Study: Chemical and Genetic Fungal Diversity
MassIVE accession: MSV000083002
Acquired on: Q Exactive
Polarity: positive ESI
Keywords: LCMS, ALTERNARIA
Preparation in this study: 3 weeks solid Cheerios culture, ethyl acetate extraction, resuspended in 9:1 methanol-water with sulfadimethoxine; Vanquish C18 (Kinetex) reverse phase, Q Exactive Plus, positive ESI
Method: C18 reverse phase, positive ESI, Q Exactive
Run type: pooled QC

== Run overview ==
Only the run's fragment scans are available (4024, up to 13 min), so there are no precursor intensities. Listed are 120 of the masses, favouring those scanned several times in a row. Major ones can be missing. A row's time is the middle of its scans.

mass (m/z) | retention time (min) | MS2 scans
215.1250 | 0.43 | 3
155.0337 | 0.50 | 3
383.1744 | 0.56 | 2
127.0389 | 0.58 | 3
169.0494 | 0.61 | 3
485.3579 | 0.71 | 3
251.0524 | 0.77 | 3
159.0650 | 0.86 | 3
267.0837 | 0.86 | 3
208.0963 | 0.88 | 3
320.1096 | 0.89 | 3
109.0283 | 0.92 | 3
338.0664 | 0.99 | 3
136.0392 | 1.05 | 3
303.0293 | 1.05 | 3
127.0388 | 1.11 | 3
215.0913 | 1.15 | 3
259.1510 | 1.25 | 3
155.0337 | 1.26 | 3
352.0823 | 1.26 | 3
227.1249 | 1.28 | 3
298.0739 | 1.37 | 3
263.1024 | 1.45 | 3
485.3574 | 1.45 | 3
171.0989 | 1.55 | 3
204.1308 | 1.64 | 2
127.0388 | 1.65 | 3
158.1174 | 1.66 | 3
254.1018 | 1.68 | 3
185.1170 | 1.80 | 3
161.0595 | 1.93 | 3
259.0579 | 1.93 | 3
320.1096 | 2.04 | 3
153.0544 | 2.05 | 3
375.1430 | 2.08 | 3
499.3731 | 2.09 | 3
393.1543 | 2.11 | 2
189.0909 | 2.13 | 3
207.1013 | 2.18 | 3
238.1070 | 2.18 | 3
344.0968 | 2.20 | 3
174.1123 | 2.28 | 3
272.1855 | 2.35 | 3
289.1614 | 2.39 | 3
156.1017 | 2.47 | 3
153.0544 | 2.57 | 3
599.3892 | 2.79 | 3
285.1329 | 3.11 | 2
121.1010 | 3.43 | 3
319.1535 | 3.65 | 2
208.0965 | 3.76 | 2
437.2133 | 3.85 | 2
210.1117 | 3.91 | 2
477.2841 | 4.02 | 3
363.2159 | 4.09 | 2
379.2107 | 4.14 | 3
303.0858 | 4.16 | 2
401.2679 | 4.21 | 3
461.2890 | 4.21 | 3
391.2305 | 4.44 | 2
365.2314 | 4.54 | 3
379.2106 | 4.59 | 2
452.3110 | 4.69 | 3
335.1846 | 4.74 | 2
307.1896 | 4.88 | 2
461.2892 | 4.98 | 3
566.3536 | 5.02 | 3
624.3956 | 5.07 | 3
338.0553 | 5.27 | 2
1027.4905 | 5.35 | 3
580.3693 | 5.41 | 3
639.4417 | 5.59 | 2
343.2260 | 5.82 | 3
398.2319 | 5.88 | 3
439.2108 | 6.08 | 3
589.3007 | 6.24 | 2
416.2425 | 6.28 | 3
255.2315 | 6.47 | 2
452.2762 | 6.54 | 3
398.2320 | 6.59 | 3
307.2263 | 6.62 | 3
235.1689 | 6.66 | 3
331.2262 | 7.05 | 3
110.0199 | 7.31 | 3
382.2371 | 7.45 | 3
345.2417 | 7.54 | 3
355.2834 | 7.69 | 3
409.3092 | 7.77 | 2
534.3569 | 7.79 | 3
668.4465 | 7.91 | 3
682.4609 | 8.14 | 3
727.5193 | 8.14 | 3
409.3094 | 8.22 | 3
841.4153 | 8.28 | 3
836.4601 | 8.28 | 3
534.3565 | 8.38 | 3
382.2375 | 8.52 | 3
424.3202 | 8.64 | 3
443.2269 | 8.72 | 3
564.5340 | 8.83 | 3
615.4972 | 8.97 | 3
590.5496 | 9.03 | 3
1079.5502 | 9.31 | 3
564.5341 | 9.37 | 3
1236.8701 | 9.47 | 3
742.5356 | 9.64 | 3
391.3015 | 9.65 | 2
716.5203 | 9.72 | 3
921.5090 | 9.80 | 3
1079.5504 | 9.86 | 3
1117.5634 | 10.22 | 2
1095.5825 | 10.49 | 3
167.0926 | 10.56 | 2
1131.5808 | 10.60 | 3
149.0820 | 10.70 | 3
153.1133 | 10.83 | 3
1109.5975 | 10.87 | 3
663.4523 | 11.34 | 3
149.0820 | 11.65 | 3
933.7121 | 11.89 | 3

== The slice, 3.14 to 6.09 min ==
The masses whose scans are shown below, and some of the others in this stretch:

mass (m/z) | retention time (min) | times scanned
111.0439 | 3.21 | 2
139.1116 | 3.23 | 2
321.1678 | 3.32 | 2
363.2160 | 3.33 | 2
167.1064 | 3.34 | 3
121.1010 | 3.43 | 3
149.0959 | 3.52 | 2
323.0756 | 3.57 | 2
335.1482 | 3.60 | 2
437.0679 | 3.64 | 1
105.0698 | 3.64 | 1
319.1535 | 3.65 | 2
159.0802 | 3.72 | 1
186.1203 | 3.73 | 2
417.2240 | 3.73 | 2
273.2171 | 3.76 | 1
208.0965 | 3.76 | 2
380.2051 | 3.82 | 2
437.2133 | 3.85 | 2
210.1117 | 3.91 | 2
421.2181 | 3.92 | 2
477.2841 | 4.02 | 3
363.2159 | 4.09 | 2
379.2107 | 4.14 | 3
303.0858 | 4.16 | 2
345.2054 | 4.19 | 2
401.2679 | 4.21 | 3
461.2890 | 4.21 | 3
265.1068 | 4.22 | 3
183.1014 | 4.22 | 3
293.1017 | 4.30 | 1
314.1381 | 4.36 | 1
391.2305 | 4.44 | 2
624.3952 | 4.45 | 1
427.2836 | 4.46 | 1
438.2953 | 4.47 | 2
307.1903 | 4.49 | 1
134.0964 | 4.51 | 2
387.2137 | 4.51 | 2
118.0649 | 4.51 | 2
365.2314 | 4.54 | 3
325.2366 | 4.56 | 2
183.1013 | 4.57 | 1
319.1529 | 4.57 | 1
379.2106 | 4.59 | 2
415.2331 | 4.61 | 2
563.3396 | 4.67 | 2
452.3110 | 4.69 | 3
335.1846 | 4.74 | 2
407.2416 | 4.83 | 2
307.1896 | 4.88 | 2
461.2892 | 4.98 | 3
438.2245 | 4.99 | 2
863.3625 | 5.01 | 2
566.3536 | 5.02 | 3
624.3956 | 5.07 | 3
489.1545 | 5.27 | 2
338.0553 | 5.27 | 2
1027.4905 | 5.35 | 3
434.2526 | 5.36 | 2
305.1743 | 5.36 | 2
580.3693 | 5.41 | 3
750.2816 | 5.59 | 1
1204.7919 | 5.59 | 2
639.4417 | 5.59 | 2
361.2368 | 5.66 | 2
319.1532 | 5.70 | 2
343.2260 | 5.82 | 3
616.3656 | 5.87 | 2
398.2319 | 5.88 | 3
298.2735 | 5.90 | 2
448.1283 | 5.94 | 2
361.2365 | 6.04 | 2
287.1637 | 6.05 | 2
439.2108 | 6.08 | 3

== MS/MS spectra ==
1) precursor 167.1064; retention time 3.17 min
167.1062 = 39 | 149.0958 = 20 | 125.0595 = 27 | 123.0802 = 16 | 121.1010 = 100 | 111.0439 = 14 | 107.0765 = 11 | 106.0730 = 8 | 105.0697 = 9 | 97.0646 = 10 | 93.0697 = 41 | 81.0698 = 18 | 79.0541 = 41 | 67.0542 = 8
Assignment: Ion formula C10H15O2+; adduct and structure open. Estimated probability 1.00.
Annotated peaks: 67.0542 = C5H7+; 79.0541 = C6H7+ (loss of C4H8O2); 81.0698 = C6H9+ (loss of C4H6O2); 93.0697 = C7H9+ (loss of C3H6O2); 97.0646 = C6H9O+ (loss of C4H6O); 105.0697 = C8H9+ (loss of C2H6O2); 111.0439 = C6H7O2+ (loss of C4H8); 121.1010 = C9H13+ (loss of CH2O2); 123.0802 = C8H11O+ (loss of C2H4O); 125.0595 = C7H9O2+ (loss of C3H6); 149.0958 = C10H13O+ (loss of H2O); 167.1062 = C10H15O2+ precursor

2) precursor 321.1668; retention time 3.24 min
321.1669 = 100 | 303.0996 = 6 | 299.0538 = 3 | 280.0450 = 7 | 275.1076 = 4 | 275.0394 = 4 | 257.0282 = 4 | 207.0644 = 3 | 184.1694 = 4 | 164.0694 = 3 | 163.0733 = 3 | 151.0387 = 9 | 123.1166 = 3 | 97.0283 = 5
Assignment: Tentative composition C16H26NaO5+. A better scan would help confirm this.

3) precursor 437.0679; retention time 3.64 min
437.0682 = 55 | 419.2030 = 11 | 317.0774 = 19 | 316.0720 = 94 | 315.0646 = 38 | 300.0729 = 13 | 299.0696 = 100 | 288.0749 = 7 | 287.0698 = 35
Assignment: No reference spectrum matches. Tentative formulas, best first: C15H21N2O9S2+ 0.34.

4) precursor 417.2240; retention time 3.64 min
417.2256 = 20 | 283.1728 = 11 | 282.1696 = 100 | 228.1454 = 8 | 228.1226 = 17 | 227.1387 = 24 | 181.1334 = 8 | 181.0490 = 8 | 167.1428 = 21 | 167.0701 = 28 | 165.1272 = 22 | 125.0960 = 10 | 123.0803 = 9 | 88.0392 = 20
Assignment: Tentative composition C22H34NaO6+. A better scan would help confirm this. Much of the strong signal is not assigned to this ion.

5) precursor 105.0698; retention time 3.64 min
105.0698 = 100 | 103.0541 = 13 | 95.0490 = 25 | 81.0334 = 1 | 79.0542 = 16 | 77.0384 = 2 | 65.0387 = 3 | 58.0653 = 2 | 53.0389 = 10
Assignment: Ion formula C8H9+; adduct and structure open.

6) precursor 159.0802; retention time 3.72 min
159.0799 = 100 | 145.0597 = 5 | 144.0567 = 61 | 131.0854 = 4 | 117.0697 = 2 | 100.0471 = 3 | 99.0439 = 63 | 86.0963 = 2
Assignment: C11H11O+; most likely C11H10O as [M+H]+. No structure assigned.

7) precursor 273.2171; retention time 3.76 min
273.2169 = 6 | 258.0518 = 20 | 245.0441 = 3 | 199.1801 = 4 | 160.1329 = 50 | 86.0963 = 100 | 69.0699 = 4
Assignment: C14H29N2O3+; most likely C14H28N2O3 as [M+H]+. No structure assigned. A better scan would help confirm this. Estimated probability 0.91.
Annotated peaks: 69.0699 = C5H9+; 86.0963 = C5H12N+; 160.1329 = C8H18NO2+; 273.2169 = C14H29N2O3+ precursor

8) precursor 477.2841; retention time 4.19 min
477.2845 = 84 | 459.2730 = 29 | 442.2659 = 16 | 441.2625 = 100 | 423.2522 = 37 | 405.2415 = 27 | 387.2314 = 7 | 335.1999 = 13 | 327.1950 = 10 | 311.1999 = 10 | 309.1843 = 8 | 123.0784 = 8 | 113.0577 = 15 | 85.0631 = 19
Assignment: Ion formula C27H41O7+; adduct and structure open. Estimated probability 1.00.
Annotated peaks: 311.1999 = C21H27O2+; 327.1950 = C21H27O3+; 387.2314 = C27H31O2+; 405.2415 = C27H33O3+; 423.2522 = C27H35O4+ (loss of 3 H2O); 441.2625 = C27H37O5+ (loss of 2 H2O); 459.2730 = C27H39O6+ (loss of H2O); 477.2845 = C27H41O7+ precursor

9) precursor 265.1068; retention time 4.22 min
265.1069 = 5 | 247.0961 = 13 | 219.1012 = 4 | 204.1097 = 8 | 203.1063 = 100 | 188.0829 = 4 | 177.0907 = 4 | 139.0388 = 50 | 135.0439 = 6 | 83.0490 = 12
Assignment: Ion formula C14H17O5+; adduct and structure open. Estimated probability 1.00.
Annotated peaks: 83.0490 = C5H7O+; 135.0439 = C8H7O2+; 139.0388 = C7H7O3+; 177.0907 = C11H13O2+ (loss of C3H4O3); 203.1063 = C13H15O2+ (loss of CH2O3); 247.0961 = C14H15O4+ (loss of H2O); 265.1069 = C14H17O5+ precursor

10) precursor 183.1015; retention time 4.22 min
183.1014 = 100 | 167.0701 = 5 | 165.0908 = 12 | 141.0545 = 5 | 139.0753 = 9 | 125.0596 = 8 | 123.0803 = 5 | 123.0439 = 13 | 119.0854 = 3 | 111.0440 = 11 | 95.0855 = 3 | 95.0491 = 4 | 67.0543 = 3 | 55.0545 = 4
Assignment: Ion formula C10H15O3+; adduct and structure open. Estimated probability 1.00.
Annotated peaks: 55.0545 = C4H7+; 67.0543 = C5H7+; 95.0491 = C6H7O+ (loss of C4H8O2); 95.0855 = C7H11+ (loss of C3H4O3); 111.0440 = C6H7O2+ (loss of C4H8O); 119.0854 = C9H11+ (loss of CH2O2 + H2O); 123.0439 = C7H7O2+ (loss of C3H8O); 123.0803 = C8H11O+ (loss of C2H4O2); 125.0596 = C7H9O2+ (loss of C3H6O); 139.0753 = C8H11O2+ (loss of C2H4O); 141.0545 = C7H9O3+ (loss of C3H6); 165.0908 = C10H13O2+ (loss of H2O); 167.0701 = C9H11O3+ (loss of CH4); 183.1014 = C10H15O3+ precursor

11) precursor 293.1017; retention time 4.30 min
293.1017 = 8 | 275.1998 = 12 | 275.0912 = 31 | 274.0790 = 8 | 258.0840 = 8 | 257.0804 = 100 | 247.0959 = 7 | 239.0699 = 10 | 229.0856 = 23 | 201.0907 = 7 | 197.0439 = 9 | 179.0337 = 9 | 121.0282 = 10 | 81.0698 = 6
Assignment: [M+H]+ of C15H16O6. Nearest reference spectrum Altenuene, COc1cc(O)c2c(c1)C1=CC(O)C(O)CC1(C)OC2=O; the fit is partial, so an isomer is as likely.
Annotated peaks: 201.0907 = C13H13O2+ (loss of C2H4O4); 229.0856 = C14H13O3+ (loss of CH2O2 + H2O); 239.0699 = C15H11O3+ (loss of 3 H2O); 257.0804 = C15H13O4+ (loss of 2 H2O); 275.0912 = C15H15O5+ (loss of H2O); 293.1017 = C15H17O6+ precursor

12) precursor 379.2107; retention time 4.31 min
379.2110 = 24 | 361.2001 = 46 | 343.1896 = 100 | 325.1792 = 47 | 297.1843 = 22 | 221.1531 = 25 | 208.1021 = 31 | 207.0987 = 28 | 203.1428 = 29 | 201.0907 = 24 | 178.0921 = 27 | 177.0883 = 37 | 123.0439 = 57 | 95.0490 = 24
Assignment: Ion formula C21H31O6+; adduct and structure open. Estimated probability 1.00.
Annotated peaks: 95.0490 = C6H7O+; 123.0439 = C7H7O2+; 201.0907 = C13H13O2+; 203.1428 = C14H19O+; 221.1531 = C14H21O2+; 297.1843 = C20H25O2+; 325.1792 = C21H25O3+ (loss of 3 H2O); 343.1896 = C21H27O4+ (loss of 2 H2O); 361.2001 = C21H29O5+ (loss of H2O); 379.2110 = C21H31O6+ precursor

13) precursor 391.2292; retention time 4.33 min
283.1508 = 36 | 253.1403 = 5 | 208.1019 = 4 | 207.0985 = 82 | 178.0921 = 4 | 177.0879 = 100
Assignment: [M+H]+ of Hexa(methoxymethyl)melamine (C15H30N6O6); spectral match. COCN(COC)c1nc(N(COC)COC)nc(N(COC)COC)n1.
Annotated peaks: 177.0879 = C7H9N6+; 207.0985 = C8H11N6O+

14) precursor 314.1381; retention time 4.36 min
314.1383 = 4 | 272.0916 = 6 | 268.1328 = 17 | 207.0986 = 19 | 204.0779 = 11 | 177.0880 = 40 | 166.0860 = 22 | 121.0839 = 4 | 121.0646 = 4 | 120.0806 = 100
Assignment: C18H20NO4+; most likely C18H19NO4 as [M+H]+. No structure assigned. Estimated probability 0.89.
Annotated peaks: 120.0806 = C8H10N+; 121.0646 = C8H9O+; 166.0860 = C9H12NO2+; 204.0779 = C12H12O3+•; 268.1328 = C17H18NO2+ (loss of CH2O2); 272.0916 = C15H14NO4+ (loss of C3H6); 314.1383 = C18H20NO4+ precursor
Ranked candidates for C18H19NO4 [M+H]+: O=C(NC(Cc1ccccc1)C(=O)O)C(O)Cc1ccccc1 (in silico) (0.14); O=C(O)C(Cc1ccccc1)NC1OC(=O)C2C3C=CC(C3)C12 (0.05); other (0.81)

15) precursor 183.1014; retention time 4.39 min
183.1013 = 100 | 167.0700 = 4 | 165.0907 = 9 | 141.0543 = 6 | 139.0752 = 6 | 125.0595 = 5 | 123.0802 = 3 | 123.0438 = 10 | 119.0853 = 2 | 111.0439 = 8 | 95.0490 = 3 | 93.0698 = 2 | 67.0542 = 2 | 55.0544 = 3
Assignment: Ion formula C10H15O3+; adduct and structure open. Estimated probability 1.00.
Annotated peaks: 55.0544 = C4H7+; 67.0542 = C5H7+; 93.0698 = C7H9+ (loss of C3H6O3); 95.0490 = C6H7O+ (loss of C4H8O2); 111.0439 = C6H7O2+ (loss of C4H8O); 119.0853 = C9H11+ (loss of CH2O2 + H2O); 123.0438 = C7H7O2+ (loss of C3H8O); 123.0802 = C8H11O+ (loss of C2H4O2); 125.0595 = C7H9O2+ (loss of C3H6O); 139.0752 = C8H11O2+ (loss of C2H4O); 141.0543 = C7H9O3+ (loss of C3H6); 165.0907 = C10H13O2+ (loss of H2O); 167.0700 = C9H11O3+ (loss of CH4); 183.1013 = C10H15O3+ precursor

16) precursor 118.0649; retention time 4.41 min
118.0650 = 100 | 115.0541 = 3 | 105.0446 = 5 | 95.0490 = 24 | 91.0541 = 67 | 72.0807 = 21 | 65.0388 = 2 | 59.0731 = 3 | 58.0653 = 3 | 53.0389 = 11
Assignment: Ion formula C8H8N+; adduct and structure open. Estimated probability 1.00.
Annotated peaks: 53.0389 = C4H5+ (loss of C4H3N); 91.0541 = C7H7+ (loss of HCN); 118.0650 = C8H8N+ precursor

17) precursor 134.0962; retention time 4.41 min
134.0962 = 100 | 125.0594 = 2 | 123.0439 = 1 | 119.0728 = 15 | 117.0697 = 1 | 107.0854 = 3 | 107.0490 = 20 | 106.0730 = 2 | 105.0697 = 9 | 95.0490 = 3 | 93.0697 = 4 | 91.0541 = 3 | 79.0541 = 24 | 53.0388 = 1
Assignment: Ion formula C9H12N+; adduct and structure open. Possibly formed in the source. Estimated probability 1.00.
Annotated peaks: 79.0541 = C6H7+ (loss of C3H5N); 91.0541 = C7H7+ (loss of C2H5N); 93.0697 = C7H9+ (loss of C2H3N); 105.0697 = C8H9+ (loss of CH3N); 107.0854 = C8H11+ (loss of HCN); 117.0697 = C9H9+ (loss of NH3); 119.0728 = C8H9N+•; 134.0962 = C9H12N+ precursor

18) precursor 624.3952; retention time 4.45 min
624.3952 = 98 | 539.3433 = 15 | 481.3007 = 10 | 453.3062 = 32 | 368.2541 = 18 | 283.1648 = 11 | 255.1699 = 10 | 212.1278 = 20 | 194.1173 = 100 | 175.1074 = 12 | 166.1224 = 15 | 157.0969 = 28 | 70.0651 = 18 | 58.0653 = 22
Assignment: C31H54N5O8+; most likely C31H53N5O8 as [M+H]+. No structure assigned. Estimated probability 0.99.
Annotated peaks: 58.0653 = C3H8N+; 70.0651 = C4H8N+; 157.0969 = C7H13N2O2+; 166.1224 = C10H16NO+; 175.1074 = C7H15N2O3+; 194.1173 = C11H16NO2+; 212.1278 = C11H18NO3+; 255.1699 = C13H23N2O3+; 283.1648 = C14H23N2O4+; 368.2541 = C19H34N3O4+; 453.3062 = C23H41N4O5+; 481.3007 = C24H41N4O6+; 539.3433 = C27H47N4O7+ (loss of C4H7NO); 624.3952 = C31H54N5O8+ precursor

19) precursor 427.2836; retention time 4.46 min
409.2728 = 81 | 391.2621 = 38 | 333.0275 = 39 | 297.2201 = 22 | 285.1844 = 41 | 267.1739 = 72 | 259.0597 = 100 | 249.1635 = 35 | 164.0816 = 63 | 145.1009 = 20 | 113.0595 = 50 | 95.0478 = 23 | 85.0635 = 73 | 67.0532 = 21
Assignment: Ion formula C27H39O4+; adduct and structure open. Another ion of the same compound would help confirm this. Estimated probability 0.97.
Annotated peaks: 67.0532 = C5H7+; 113.0595 = C6H9O2+; 145.1009 = C11H13+; 249.1635 = C19H21+; 267.1739 = C19H23O+; 285.1844 = C19H25O2+; 297.2201 = C21H29O+; 391.2621 = C27H35O2+ (loss of 2 H2O); 409.2728 = C27H37O3+ (loss of H2O)

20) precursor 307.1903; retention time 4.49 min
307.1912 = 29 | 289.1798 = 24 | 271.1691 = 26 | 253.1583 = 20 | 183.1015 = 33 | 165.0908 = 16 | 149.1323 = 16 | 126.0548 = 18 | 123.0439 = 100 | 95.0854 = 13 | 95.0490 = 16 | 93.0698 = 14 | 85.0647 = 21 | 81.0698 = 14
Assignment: The ion is best explained as C18H27O4+.
Annotated peaks: 81.0698 = C6H9+; 85.0647 = C5H9O+; 93.0698 = C7H9+; 95.0490 = C6H7O+; 95.0854 = C7H11+; 123.0439 = C7H7O2+; 149.1323 = C11H17+; 165.0908 = C10H13O2+; 183.1015 = C10H15O3+; 253.1583 = C18H21O+ (loss of 3 H2O); 271.1691 = C18H23O2+ (loss of 2 H2O); 289.1798 = C18H25O3+ (loss of H2O); 307.1912 = C18H27O4+ precursor

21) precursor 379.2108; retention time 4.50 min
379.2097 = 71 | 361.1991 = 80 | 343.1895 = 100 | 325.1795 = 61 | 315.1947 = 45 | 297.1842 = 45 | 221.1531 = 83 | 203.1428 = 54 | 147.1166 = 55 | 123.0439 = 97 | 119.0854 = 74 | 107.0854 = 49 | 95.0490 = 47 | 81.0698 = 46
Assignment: Ion formula C21H31O6+; adduct and structure open. Estimated probability 1.00.
Annotated peaks: 81.0698 = C6H9+; 95.0490 = C6H7O+; 107.0854 = C8H11+; 119.0854 = C9H11+; 123.0439 = C7H7O2+; 147.1166 = C11H15+; 203.1428 = C14H19O+; 221.1531 = C14H21O2+; 297.1842 = C20H25O2+; 315.1947 = C20H27O3+ (loss of CH2O2 + H2O); 325.1795 = C21H25O3+ (loss of 3 H2O); 343.1895 = C21H27O4+ (loss of 2 H2O); 361.1991 = C21H29O5+ (loss of H2O); 379.2097 = C21H31O6+ precursor

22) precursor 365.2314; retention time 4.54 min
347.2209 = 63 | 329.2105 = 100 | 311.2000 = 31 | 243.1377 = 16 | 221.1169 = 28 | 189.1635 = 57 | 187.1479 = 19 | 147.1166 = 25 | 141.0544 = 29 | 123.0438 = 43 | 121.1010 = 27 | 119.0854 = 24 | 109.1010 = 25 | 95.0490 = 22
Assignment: Ion formula C21H33O5+; adduct and structure open. Estimated probability 1.00.
Annotated peaks: 95.0490 = C6H7O+; 109.1010 = C8H13+; 119.0854 = C9H11+; 121.1010 = C9H13+; 123.0438 = C7H7O2+; 141.0544 = C7H9O3+; 147.1166 = C11H15+; 187.1479 = C14H19+; 189.1635 = C14H21+; 221.1169 = C13H17O3+; 311.2000 = C21H27O2+ (loss of 3 H2O); 329.2105 = C21H29O3+ (loss of 2 H2O); 347.2209 = C21H31O4+ (loss of H2O)

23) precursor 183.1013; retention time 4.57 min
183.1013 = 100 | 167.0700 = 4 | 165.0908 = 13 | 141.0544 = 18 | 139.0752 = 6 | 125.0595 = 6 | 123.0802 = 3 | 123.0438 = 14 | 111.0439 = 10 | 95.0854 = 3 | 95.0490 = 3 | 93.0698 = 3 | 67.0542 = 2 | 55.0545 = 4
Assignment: C10H15O3+; most likely C10H14O3 as [M+H]+. No structure assigned. Estimated probability 0.92.
Annotated peaks: 55.0545 = C4H7+; 67.0542 = C5H7+; 93.0698 = C7H9+ (loss of C3H6O3); 95.0490 = C6H7O+ (loss of C4H8O2); 95.0854 = C7H11+ (loss of C3H4O3); 111.0439 = C6H7O2+ (loss of C4H8O); 123.0438 = C7H7O2+ (loss of C3H8O); 123.0802 = C8H11O+ (loss of C2H4O2); 125.0595 = C7H9O2+ (loss of C3H6O); 139.0752 = C8H11O2+ (loss of C2H4O); 141.0544 = C7H9O3+ (loss of C3H6); 165.0908 = C10H13O2+ (loss of H2O); 167.0700 = C9H11O3+ (loss of CH4); 183.1013 = C10H15O3+ precursor

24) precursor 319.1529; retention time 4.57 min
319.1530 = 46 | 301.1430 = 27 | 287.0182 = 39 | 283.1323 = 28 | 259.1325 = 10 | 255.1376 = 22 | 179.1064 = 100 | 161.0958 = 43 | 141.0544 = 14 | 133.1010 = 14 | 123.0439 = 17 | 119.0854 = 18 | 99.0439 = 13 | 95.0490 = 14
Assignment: Ion formula C18H23O5+; adduct and structure open. Estimated probability 0.99.
Annotated peaks: 95.0490 = C6H7O+; 99.0439 = C5H7O2+; 119.0854 = C9H11+; 123.0439 = C7H7O2+; 133.1010 = C10H13+; 141.0544 = C7H9O3+; 161.0958 = C11H13O+; 179.1064 = C11H15O2+; 255.1376 = C17H19O2+ (loss of CH2O2 + H2O); 259.1325 = C16H19O3+ (loss of C2H4O2); 283.1323 = C18H19O3+ (loss of 2 H2O); 301.1430 = C18H21O4+ (loss of H2O); 319.1530 = C18H23O5+ precursor

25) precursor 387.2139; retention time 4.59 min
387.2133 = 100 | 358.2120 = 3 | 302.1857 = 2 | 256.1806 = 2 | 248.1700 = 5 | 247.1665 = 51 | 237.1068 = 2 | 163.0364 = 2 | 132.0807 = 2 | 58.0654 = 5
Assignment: C21H32NaO5+; most likely C21H32O5 as [M+Na]+. No structure assigned. Estimated probability 0.91.
Annotated peaks: 163.0364 = C7H8NaO3+; 247.1665 = C14H24NaO2+; 387.2133 = C21H32NaO5+ precursor
Ranked candidates for C21H32O5 [M+Na]+: Talarolutin B, CC1CC(=O)C2=C(O1)OC1(C)CCC3C(C)(C)C(O)CC(O)C3(C)C1C2 (0.20); Tricycloalternarene 6a, CC(CCC(O)C(C)(C)O)C1=CCC2(C)OC3=C(CC12)C(=O)CCC3O (0.11); Tricycloalternarene E, CC(CO)CCCC(C)C1=CCC2(C)OC3=C(CC12O)C(=O)C(O)CC3 (0.11); Tricycloalternarene 6b, CC(CCC(O)C(C)(C)O)C1=CCC2(C)OC3=C(CC12)C(=O)C(O)CC3 (0.08); other (0.50)

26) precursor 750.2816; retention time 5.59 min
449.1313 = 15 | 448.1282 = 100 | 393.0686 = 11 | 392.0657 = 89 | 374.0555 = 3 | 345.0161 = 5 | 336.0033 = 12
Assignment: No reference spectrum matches. Tentative formulas, best first: C32H48NO19+ 0.44.

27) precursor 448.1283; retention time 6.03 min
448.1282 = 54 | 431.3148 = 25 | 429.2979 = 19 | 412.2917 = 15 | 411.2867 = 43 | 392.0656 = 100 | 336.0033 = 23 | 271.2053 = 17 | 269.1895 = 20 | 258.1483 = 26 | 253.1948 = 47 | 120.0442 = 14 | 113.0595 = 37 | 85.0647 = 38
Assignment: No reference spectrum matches. Formula: undetermined. Neutral losses: C4H8 to 392.0656. Small ions: 113.0595 C6H9O2+, 85.0647 C5H9O+.

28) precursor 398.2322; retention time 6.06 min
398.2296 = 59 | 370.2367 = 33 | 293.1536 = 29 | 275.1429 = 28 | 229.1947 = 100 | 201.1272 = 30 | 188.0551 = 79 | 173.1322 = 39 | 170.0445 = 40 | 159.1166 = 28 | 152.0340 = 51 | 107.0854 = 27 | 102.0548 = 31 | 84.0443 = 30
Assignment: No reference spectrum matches. Formula: undetermined. Neutral losses: CO to 370.2367. Small ions: 173.1322 C13H17+, 170.0445 C7H8NO4+, 159.1166 C12H15+, 107.0854 C8H11+, 102.0548 C4H8NO2+, 84.0443 C4H6NO+. Possible markers: 84.0443 (glutamate or glutamine fragment).

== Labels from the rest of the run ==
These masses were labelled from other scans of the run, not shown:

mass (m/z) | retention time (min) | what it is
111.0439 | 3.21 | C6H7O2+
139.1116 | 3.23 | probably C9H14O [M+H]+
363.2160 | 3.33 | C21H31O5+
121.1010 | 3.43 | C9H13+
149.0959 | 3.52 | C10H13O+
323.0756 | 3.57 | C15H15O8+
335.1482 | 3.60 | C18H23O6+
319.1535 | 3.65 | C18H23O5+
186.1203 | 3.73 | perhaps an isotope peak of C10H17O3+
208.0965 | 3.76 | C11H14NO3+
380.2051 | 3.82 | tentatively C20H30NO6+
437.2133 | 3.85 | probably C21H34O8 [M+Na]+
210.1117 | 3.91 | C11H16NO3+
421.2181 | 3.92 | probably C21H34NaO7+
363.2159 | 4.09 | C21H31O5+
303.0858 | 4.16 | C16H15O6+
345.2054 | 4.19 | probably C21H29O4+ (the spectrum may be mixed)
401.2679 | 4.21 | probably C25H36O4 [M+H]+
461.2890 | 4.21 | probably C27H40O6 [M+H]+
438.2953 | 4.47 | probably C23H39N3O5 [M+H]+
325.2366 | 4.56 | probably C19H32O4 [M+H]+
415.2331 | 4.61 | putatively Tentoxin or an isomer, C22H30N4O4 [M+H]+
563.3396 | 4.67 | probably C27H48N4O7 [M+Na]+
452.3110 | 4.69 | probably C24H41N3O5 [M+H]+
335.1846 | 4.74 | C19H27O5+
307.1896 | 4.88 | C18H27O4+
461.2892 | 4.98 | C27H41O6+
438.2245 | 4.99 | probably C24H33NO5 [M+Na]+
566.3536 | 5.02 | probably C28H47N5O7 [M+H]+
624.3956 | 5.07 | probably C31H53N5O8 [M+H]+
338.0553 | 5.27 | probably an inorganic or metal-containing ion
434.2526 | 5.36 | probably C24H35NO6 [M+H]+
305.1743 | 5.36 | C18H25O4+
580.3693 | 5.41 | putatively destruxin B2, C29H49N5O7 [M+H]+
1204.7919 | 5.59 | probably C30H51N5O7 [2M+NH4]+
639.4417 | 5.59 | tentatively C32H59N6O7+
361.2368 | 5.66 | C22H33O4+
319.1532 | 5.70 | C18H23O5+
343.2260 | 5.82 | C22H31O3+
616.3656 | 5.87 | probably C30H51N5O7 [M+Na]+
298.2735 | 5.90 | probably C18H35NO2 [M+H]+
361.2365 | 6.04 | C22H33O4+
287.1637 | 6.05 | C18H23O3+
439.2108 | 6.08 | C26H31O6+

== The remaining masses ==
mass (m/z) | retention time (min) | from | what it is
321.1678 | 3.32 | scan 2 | tentatively C16H26NaO5+
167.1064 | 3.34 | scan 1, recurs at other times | C10H15O2+ (perhaps background, or a peak's tail)
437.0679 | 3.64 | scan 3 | not assigned
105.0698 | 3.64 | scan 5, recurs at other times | probably C8H9+ (perhaps background, or a peak's tail)
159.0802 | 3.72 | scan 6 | probably C11H10O [M+H]+
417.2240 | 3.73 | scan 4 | tentatively C22H34NaO6+ (the spectrum may be mixed)
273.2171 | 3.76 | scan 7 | probably C14H28N2O3 [M+H]+
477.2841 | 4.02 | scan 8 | C27H41O7+
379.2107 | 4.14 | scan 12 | C21H31O6+
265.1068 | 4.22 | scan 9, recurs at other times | C14H17O5+ (perhaps background, or a peak's tail)
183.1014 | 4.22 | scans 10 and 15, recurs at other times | C10H15O3+ (perhaps background, or a peak's tail)
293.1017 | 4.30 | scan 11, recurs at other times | tentatively Altenuene or an isomer, C15H16O6 [M+H]+ (perhaps background, or a peak's tail)
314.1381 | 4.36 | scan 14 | probably C18H19NO4 [M+H]+
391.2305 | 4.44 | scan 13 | putatively Hexa(methoxymethyl)melamine, C15H30N6O6 [M+H]+, usually a lab contaminant
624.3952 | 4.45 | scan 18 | probably C31H53N5O8 [M+H]+
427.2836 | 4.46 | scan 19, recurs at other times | probably C27H39O4+ (perhaps background, or a peak's tail)
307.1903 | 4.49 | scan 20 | C18H27O4+
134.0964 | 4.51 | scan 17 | C9H12N+
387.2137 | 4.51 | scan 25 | probably C21H32O5 [M+Na]+
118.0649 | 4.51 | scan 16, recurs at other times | C8H8N+ (perhaps background, or a peak's tail)
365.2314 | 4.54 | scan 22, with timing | probably [M+H]+ of the molecule that gives 387.2137 (C21H32O5)
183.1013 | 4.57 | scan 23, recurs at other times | probably C10H14O3 [M+H]+ (perhaps background, or a peak's tail)
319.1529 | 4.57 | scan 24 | C18H23O5+
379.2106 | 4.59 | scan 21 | C21H31O6+
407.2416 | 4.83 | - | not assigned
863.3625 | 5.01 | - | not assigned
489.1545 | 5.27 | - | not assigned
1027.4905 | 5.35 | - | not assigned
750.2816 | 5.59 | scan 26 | not assigned
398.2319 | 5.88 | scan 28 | not assigned
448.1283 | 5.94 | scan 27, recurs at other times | not assigned (perhaps background, or a peak's tail)

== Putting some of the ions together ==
- At 4.51 min, 2 masses probably come from one molecule, C21H32O5: 387.2137 [M+Na]+ and 365.2314 [M+H]+.